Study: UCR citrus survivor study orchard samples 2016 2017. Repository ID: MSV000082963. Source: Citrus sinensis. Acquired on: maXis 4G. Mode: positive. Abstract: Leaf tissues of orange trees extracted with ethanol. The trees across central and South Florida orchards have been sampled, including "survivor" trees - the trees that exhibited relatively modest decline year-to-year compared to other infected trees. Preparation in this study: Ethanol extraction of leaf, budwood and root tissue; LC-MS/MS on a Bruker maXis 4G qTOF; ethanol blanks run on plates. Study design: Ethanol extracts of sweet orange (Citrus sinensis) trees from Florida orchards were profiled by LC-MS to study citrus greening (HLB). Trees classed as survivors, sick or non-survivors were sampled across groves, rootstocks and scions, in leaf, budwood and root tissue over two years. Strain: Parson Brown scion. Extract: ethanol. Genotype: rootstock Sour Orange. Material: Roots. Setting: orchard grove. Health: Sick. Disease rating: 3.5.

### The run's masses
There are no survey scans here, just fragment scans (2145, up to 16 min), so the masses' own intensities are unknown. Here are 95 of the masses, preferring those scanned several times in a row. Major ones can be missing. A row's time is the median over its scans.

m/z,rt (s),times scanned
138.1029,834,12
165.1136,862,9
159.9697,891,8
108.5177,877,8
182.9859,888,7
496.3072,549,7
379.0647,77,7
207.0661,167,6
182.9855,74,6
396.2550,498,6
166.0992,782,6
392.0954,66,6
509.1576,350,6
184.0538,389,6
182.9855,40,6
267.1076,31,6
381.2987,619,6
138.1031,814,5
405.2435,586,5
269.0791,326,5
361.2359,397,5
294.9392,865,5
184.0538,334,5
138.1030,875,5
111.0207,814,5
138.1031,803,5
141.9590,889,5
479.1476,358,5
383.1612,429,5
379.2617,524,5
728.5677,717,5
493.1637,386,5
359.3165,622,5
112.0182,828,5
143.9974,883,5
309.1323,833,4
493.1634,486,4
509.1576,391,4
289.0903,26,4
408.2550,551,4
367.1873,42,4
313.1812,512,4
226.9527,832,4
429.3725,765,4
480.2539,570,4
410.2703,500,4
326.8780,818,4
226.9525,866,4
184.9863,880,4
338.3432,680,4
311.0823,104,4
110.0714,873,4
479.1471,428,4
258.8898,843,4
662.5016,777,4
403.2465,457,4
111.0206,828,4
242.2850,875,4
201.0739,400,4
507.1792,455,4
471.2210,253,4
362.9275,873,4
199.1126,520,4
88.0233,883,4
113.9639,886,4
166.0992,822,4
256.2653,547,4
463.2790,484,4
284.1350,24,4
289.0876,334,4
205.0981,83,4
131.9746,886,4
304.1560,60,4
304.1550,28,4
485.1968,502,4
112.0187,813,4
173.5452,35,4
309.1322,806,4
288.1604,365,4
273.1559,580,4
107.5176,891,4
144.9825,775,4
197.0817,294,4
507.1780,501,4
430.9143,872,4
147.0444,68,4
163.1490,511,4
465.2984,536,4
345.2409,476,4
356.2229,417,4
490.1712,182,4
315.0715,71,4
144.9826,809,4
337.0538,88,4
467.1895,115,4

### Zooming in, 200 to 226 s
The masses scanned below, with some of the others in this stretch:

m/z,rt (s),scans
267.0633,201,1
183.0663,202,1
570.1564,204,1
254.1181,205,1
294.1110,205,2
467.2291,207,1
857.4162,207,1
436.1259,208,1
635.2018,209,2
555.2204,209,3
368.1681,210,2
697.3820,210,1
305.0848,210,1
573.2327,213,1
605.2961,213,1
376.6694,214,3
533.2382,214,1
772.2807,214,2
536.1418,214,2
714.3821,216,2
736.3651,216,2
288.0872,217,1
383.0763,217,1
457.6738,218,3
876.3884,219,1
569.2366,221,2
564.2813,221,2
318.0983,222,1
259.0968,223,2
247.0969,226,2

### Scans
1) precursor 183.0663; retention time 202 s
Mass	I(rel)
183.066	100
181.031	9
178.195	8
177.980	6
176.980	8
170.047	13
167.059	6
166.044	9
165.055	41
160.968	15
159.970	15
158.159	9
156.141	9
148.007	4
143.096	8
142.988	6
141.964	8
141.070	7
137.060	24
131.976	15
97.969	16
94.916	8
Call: Composition C9H11O4+; not identified further. A better scan would help confirm this.

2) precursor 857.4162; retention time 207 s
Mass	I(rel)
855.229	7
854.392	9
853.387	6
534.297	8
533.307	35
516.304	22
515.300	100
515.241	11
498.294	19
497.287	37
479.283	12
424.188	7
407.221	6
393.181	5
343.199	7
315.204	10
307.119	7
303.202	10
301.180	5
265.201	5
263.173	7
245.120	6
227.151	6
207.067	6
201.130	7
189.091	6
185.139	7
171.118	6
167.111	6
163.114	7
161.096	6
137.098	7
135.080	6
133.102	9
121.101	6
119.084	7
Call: Tentative composition C42H65O18+. Estimated probability 0.87.
Peak formulas, by exact mass: 121.101 = C9H13+ | 133.102 = C10H13+ | 135.080 = C9H11O+ | 161.096 = C11H13O+ | 171.118 = C13H15+ | 189.091 = C12H13O2+ | 207.067 = C11H11O4+ | 245.120 = C15H17O3+ | 265.201 = C13H29O5+ | 301.180 = C19H25O3+ | 307.119 = C16H19O6+ | 343.199 = C14H31O9+ | 407.221 = C26H31O4+ | 497.287 = C30H41O6+ | 515.300 = C30H43O7+

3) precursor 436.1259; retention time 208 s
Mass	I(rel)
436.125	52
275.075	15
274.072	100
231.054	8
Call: Likely formula C20H21NO10 ([M+H]+, ion C20H22NO10+). Estimated probability 0.92.
Peak formulas, by exact mass: 274.072 = C14H12NO5+ | 436.125 = C20H22NO10+ (precursor)

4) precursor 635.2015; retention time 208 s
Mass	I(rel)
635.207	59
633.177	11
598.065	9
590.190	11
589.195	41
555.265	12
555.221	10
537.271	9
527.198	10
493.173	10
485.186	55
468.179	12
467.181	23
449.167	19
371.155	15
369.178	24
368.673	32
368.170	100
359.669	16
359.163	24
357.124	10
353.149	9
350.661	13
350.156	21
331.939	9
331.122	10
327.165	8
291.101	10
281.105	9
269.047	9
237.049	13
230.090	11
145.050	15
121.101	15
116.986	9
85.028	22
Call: Formula candidates: C36H31N2O9+, score 0.11. Neutral losses: CH2O2 to 589.195.

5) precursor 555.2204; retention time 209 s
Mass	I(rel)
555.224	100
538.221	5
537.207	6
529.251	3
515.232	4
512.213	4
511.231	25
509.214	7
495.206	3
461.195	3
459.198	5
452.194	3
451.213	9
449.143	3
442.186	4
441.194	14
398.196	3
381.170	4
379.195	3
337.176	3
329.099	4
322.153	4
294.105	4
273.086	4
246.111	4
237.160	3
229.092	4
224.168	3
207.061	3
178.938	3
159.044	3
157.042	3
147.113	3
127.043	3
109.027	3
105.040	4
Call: Tentative composition C28H36NaO10+. Estimated probability 0.59.
Peak formulas, by exact mass: 109.027 = C4H6NaO2+ | 159.044 = C10H7O2+ | 229.092 = C7H17O8+ | 329.099 = C16H18NaO6+ | 337.176 = C20H26NaO3+ | 441.194 = C25H29O7+ | 459.198 = C23H32NaO8+ (loss of C5H4O2) | 495.206 = C28H31O8+ | 509.214 = C27H34NaO8+ (loss of CH2O2) | 511.231 = C27H36NaO8+ (loss of CO2) | 515.232 = C28H35O9+ (loss of HNaO) | 537.207 = C28H34NaO9+ (loss of H2O) | 555.224 = C28H36NaO10+ (precursor)

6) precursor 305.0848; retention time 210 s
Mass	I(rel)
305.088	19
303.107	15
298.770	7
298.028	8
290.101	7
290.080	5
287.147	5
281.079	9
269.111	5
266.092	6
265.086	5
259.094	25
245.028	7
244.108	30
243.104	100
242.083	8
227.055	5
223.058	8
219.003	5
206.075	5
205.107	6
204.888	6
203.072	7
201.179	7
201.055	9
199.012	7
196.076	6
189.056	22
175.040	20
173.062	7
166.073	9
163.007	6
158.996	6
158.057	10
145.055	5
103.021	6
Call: Formula candidates: C16H17O4S+, score 0.34.

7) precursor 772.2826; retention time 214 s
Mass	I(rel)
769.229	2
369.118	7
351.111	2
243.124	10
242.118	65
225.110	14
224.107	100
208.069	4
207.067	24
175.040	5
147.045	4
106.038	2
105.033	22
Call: Tentative composition C38H46NO16+. Estimated probability 0.61.
Peak formulas, by exact mass: 105.033 = C7H5O+ | 175.040 = C10H7O3+ | 207.067 = C11H11O4+ | 224.107 = C15H14NO+ | 242.118 = C15H16NO2+ | 369.118 = C17H21O9+

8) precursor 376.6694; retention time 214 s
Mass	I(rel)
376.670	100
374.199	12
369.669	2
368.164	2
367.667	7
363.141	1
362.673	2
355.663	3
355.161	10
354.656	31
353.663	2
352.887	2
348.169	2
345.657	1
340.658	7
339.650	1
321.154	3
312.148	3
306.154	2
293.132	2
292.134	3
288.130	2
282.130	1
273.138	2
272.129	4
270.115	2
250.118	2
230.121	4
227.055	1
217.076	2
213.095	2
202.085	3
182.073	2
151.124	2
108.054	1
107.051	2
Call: Likely inorganic or metal-containing ion. A better scan would help confirm this. Estimated probability 0.61.

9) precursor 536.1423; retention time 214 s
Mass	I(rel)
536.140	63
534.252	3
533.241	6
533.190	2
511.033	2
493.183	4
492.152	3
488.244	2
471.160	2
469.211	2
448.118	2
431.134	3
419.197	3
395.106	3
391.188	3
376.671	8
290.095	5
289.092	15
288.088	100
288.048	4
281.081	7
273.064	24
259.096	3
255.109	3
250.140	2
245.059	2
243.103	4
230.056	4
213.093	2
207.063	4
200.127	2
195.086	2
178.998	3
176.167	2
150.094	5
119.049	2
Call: Likely formula C24H25NO13 ([M+H]+, ion C24H26NO13+). A better scan would help confirm this. Estimated probability 0.88.
Peak formulas, by exact mass: 281.081 = C17H13O4+ | 288.088 = C15H14NO5+ | 536.140 = C24H26NO13+ (precursor)

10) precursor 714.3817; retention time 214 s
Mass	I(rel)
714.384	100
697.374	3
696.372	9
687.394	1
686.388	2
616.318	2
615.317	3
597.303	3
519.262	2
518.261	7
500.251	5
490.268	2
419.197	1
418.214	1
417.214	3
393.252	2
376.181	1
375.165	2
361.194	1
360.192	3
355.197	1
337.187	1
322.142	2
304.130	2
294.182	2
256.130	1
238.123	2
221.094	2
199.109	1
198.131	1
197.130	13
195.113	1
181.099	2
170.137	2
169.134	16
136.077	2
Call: Likely formula C35H51N7O9 ([M+H]+, ion C35H52N7O9+). Estimated probability 0.99. Class: Carboxylic acids and derivatives.
Candidates for C35H51N7O9 [M+H]+, with the chance of each: CC(C)C1NC(=O)C2CCCN2C(=O)C(C(C)C)NC(=O)C2CCCN2C(=O)C(C(C)O)NC(=O)CNC(=O)C(Cc2ccc(O)cc2)NC1=O (in silico), p=0.21 | something else, p=0.79
Peak formulas, by exact mass: 136.077 = C8H10NO+ | 169.134 = C9H17N2O+ | 181.099 = C9H13N2O2+ | 195.113 = C10H15N2O2+ | 197.130 = C10H17N2O2+ | 199.109 = C9H15N2O3+ | 221.094 = C11H13N2O3+ | 238.123 = C16H16NO+ | 294.182 = C15H24N3O3+ | 418.214 = C25H28N3O3+ | 615.317 = C30H43N6O8+ (loss of C5H9NO) | 686.388 = C34H52N7O8+ (loss of CO) | 696.372 = C35H50N7O8+ (loss of H2O) | 714.384 = C35H52N7O9+ (precursor)

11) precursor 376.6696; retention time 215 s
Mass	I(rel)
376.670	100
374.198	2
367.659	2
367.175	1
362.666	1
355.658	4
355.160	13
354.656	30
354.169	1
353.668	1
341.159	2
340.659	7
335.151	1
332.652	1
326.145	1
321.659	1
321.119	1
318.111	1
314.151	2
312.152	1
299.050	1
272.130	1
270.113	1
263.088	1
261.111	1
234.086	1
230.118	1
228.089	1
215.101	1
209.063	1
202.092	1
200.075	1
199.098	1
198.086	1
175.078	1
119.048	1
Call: Likely inorganic or metal-containing ion. A better scan would help confirm this. Estimated probability 0.67.

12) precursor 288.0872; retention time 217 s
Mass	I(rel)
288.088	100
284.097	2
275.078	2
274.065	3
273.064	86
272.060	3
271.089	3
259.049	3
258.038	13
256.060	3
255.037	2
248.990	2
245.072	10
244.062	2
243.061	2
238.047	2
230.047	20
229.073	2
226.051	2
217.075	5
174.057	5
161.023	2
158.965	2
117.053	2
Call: Composition C15H14NO5+; not identified further. Estimated probability 1.00.
Peak formulas, by exact mass: 230.047 = C12H8NO4+ (loss of C3H6O) | 258.038 = C13H8NO5+ (loss of C2H6) | 288.088 = C15H14NO5+ (precursor)

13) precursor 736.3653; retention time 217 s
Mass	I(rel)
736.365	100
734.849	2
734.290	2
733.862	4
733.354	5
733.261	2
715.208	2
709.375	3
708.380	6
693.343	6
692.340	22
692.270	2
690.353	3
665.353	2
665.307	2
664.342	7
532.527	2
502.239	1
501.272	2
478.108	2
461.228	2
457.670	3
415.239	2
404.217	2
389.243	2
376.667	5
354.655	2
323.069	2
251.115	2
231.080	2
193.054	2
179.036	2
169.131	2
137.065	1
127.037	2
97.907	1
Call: Elutes with scan 10, and the two masses fit one molecule, C35H51N7O9, as [M+H]+ there and [M+Na]+ here. So this ion is probably C35H51N7NaO9+.

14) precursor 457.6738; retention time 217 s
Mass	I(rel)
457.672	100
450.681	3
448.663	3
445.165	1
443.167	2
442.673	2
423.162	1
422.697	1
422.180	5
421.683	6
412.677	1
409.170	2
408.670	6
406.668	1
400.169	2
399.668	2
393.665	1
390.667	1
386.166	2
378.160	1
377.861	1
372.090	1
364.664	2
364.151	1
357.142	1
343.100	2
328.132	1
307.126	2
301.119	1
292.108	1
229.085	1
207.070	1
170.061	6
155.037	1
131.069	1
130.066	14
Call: Fragments with one fitting formula: 130.066 C9H8N+. Commonly read as 130.066 (indole methylene), though other structures fit.

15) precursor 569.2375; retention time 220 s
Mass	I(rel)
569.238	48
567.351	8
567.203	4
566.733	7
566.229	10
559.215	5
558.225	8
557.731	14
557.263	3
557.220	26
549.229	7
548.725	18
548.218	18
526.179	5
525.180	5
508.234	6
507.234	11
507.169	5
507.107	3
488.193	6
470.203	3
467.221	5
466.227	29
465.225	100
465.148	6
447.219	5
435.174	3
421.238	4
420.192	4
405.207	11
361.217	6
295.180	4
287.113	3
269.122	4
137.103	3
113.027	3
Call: Tentative composition C29H38NaO10+. A better scan would help confirm this. Estimated probability 0.70.
Peak formulas, by exact mass: 269.122 = C10H21O8+ | 507.234 = C28H36NaO7+ (loss of CH2O3) | 569.238 = C29H38NaO10+ (precursor)

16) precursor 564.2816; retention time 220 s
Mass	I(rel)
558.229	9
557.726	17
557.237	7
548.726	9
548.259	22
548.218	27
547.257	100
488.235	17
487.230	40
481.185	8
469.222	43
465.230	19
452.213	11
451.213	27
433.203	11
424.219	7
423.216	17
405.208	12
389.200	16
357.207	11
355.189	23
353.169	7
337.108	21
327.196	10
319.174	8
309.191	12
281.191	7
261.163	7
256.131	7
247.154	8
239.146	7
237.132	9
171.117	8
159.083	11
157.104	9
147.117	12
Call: Tentative composition C29H42NO10+. Estimated probability 0.60.
Peak formulas, by exact mass: 147.117 = C11H15+ | 171.117 = C13H15+ | 237.132 = C10H21O6+ | 247.154 = C12H23O5+ | 261.163 = C20H21+ | 281.191 = C20H25O+ | 309.191 = C14H29O7+ | 319.174 = C15H27O7+ | 327.196 = C21H27O3+ | 355.189 = C22H27O4+ | 357.207 = C22H29O4+ | 405.208 = C26H29O4+ | 423.216 = C26H31O5+ | 433.203 = C27H29O5+ | 451.213 = C27H31O6+ | 465.230 = C28H33O6+ | 469.222 = C27H33O7+ | 487.230 = C27H35O8+ (loss of C2H7NO2) | 547.257 = C29H39O10+ (loss of NH3)

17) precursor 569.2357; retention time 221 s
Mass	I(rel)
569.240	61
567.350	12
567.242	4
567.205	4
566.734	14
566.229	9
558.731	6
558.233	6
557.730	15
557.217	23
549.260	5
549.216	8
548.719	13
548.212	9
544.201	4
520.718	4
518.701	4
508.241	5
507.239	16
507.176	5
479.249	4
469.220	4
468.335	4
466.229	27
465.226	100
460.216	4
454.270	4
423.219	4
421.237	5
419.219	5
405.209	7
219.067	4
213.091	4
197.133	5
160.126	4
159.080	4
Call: Tentative composition C29H38NaO10+. Estimated probability 0.71.
Peak formulas, by exact mass: 159.080 = C11H11O+ | 197.133 = C15H17+ | 213.091 = C14H13O2+ | 219.067 = C12H11O4+ | 507.239 = C28H36NaO7+ (loss of CH2O3) | 569.240 = C29H38NaO10+ (precursor)

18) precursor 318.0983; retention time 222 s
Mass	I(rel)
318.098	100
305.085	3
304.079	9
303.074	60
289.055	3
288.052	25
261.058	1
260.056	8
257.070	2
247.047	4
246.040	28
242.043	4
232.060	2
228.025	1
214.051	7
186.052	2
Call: Likely formula C16H15NO6 ([M+H]+, ion C16H16NO6+). Estimated probability 0.99.
Peak formulas, by exact mass: 214.051 = C12H8NO3+ | 246.040 = C12H8NO5+ (loss of C4H8O) | 260.056 = C13H10NO5+ (loss of C3H6O) | 288.052 = C14H10NO6+ (loss of C2H6) | 318.098 = C16H16NO6+ (precursor)

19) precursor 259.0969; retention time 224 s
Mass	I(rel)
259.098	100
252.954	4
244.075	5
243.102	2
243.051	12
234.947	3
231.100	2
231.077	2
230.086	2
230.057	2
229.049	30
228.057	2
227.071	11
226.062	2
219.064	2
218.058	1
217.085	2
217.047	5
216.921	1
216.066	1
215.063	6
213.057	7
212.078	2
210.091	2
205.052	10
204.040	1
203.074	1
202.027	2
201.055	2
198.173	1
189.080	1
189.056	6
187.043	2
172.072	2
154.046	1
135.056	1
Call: Likely formula C15H14O4 ([M+H]+, ion C15H15O4+). Estimated probability 0.80.
Candidates for C15H14O4 [M+H]+, with the chance of each: 5-Methoxyseselin, COc1cc2c(c3oc(=O)ccc13)C=CC(C)(C)O2, p=0.07 | Alloxanthoxyletin, COc1cc2oc(=O)ccc2c2c1C=CC(C)(C)O2, p=0.05 | Xanthoxyletin, COc1c2c(cc3oc(=O)ccc13)OC(C)(C)C=C2, p=0.05 | something else, p=0.83
Peak formulas, by exact mass: 189.056 = C11H9O3+ (loss of C4H6O) | 201.055 = C12H9O3+ (loss of C3H6O) | 213.057 = C13H9O3+ (loss of C2H6O) | 217.085 = C13H13O3+ (loss of C2H2O) | 219.064 = C12H11O4+ (loss of C3H4) | 227.071 = C14H11O3+ (loss of CH4O) | 229.049 = C13H9O4+ (loss of C2H6) | 231.100 = C14H15O3+ (loss of CO) | 259.098 = C15H15O4+ (precursor)

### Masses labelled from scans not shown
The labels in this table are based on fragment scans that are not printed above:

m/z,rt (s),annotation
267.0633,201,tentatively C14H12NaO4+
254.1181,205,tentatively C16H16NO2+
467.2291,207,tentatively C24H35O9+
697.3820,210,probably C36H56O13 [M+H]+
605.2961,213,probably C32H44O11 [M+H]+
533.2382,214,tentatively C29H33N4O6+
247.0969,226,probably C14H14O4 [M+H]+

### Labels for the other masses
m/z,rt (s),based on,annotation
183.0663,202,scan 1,probably C9H11O4+
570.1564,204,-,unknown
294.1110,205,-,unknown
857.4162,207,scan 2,tentatively C42H65O18+
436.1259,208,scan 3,probably C20H21NO10 [M+H]+
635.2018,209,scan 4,unknown
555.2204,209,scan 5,tentatively C28H36NaO10+
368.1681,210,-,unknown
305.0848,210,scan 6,unknown
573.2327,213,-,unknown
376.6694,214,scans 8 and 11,probably an inorganic or metal-containing ion
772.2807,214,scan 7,tentatively C38H46NO16+
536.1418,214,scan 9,probably C24H25NO13 [M+H]+
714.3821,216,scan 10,probably C35H51N7O9 [M+H]+
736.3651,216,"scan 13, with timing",probably [M+Na]+ of the molecule that gives 714.3821 (C35H51N7O9)
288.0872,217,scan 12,C15H14NO5+
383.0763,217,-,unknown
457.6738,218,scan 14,unknown
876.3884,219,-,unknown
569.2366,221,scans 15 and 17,tentatively C29H38NaO10+
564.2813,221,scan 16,tentatively C29H42NO10+
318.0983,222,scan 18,probably C16H15NO6 [M+H]+
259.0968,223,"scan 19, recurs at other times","probably C15H14O4 [M+H]+ (perhaps background, or a peak's tail)"

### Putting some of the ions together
- At 216 s, 2 masses probably come from one molecule, C35H51N7O9: 714.3821 [M+H]+ and 736.3651 [M+Na]+.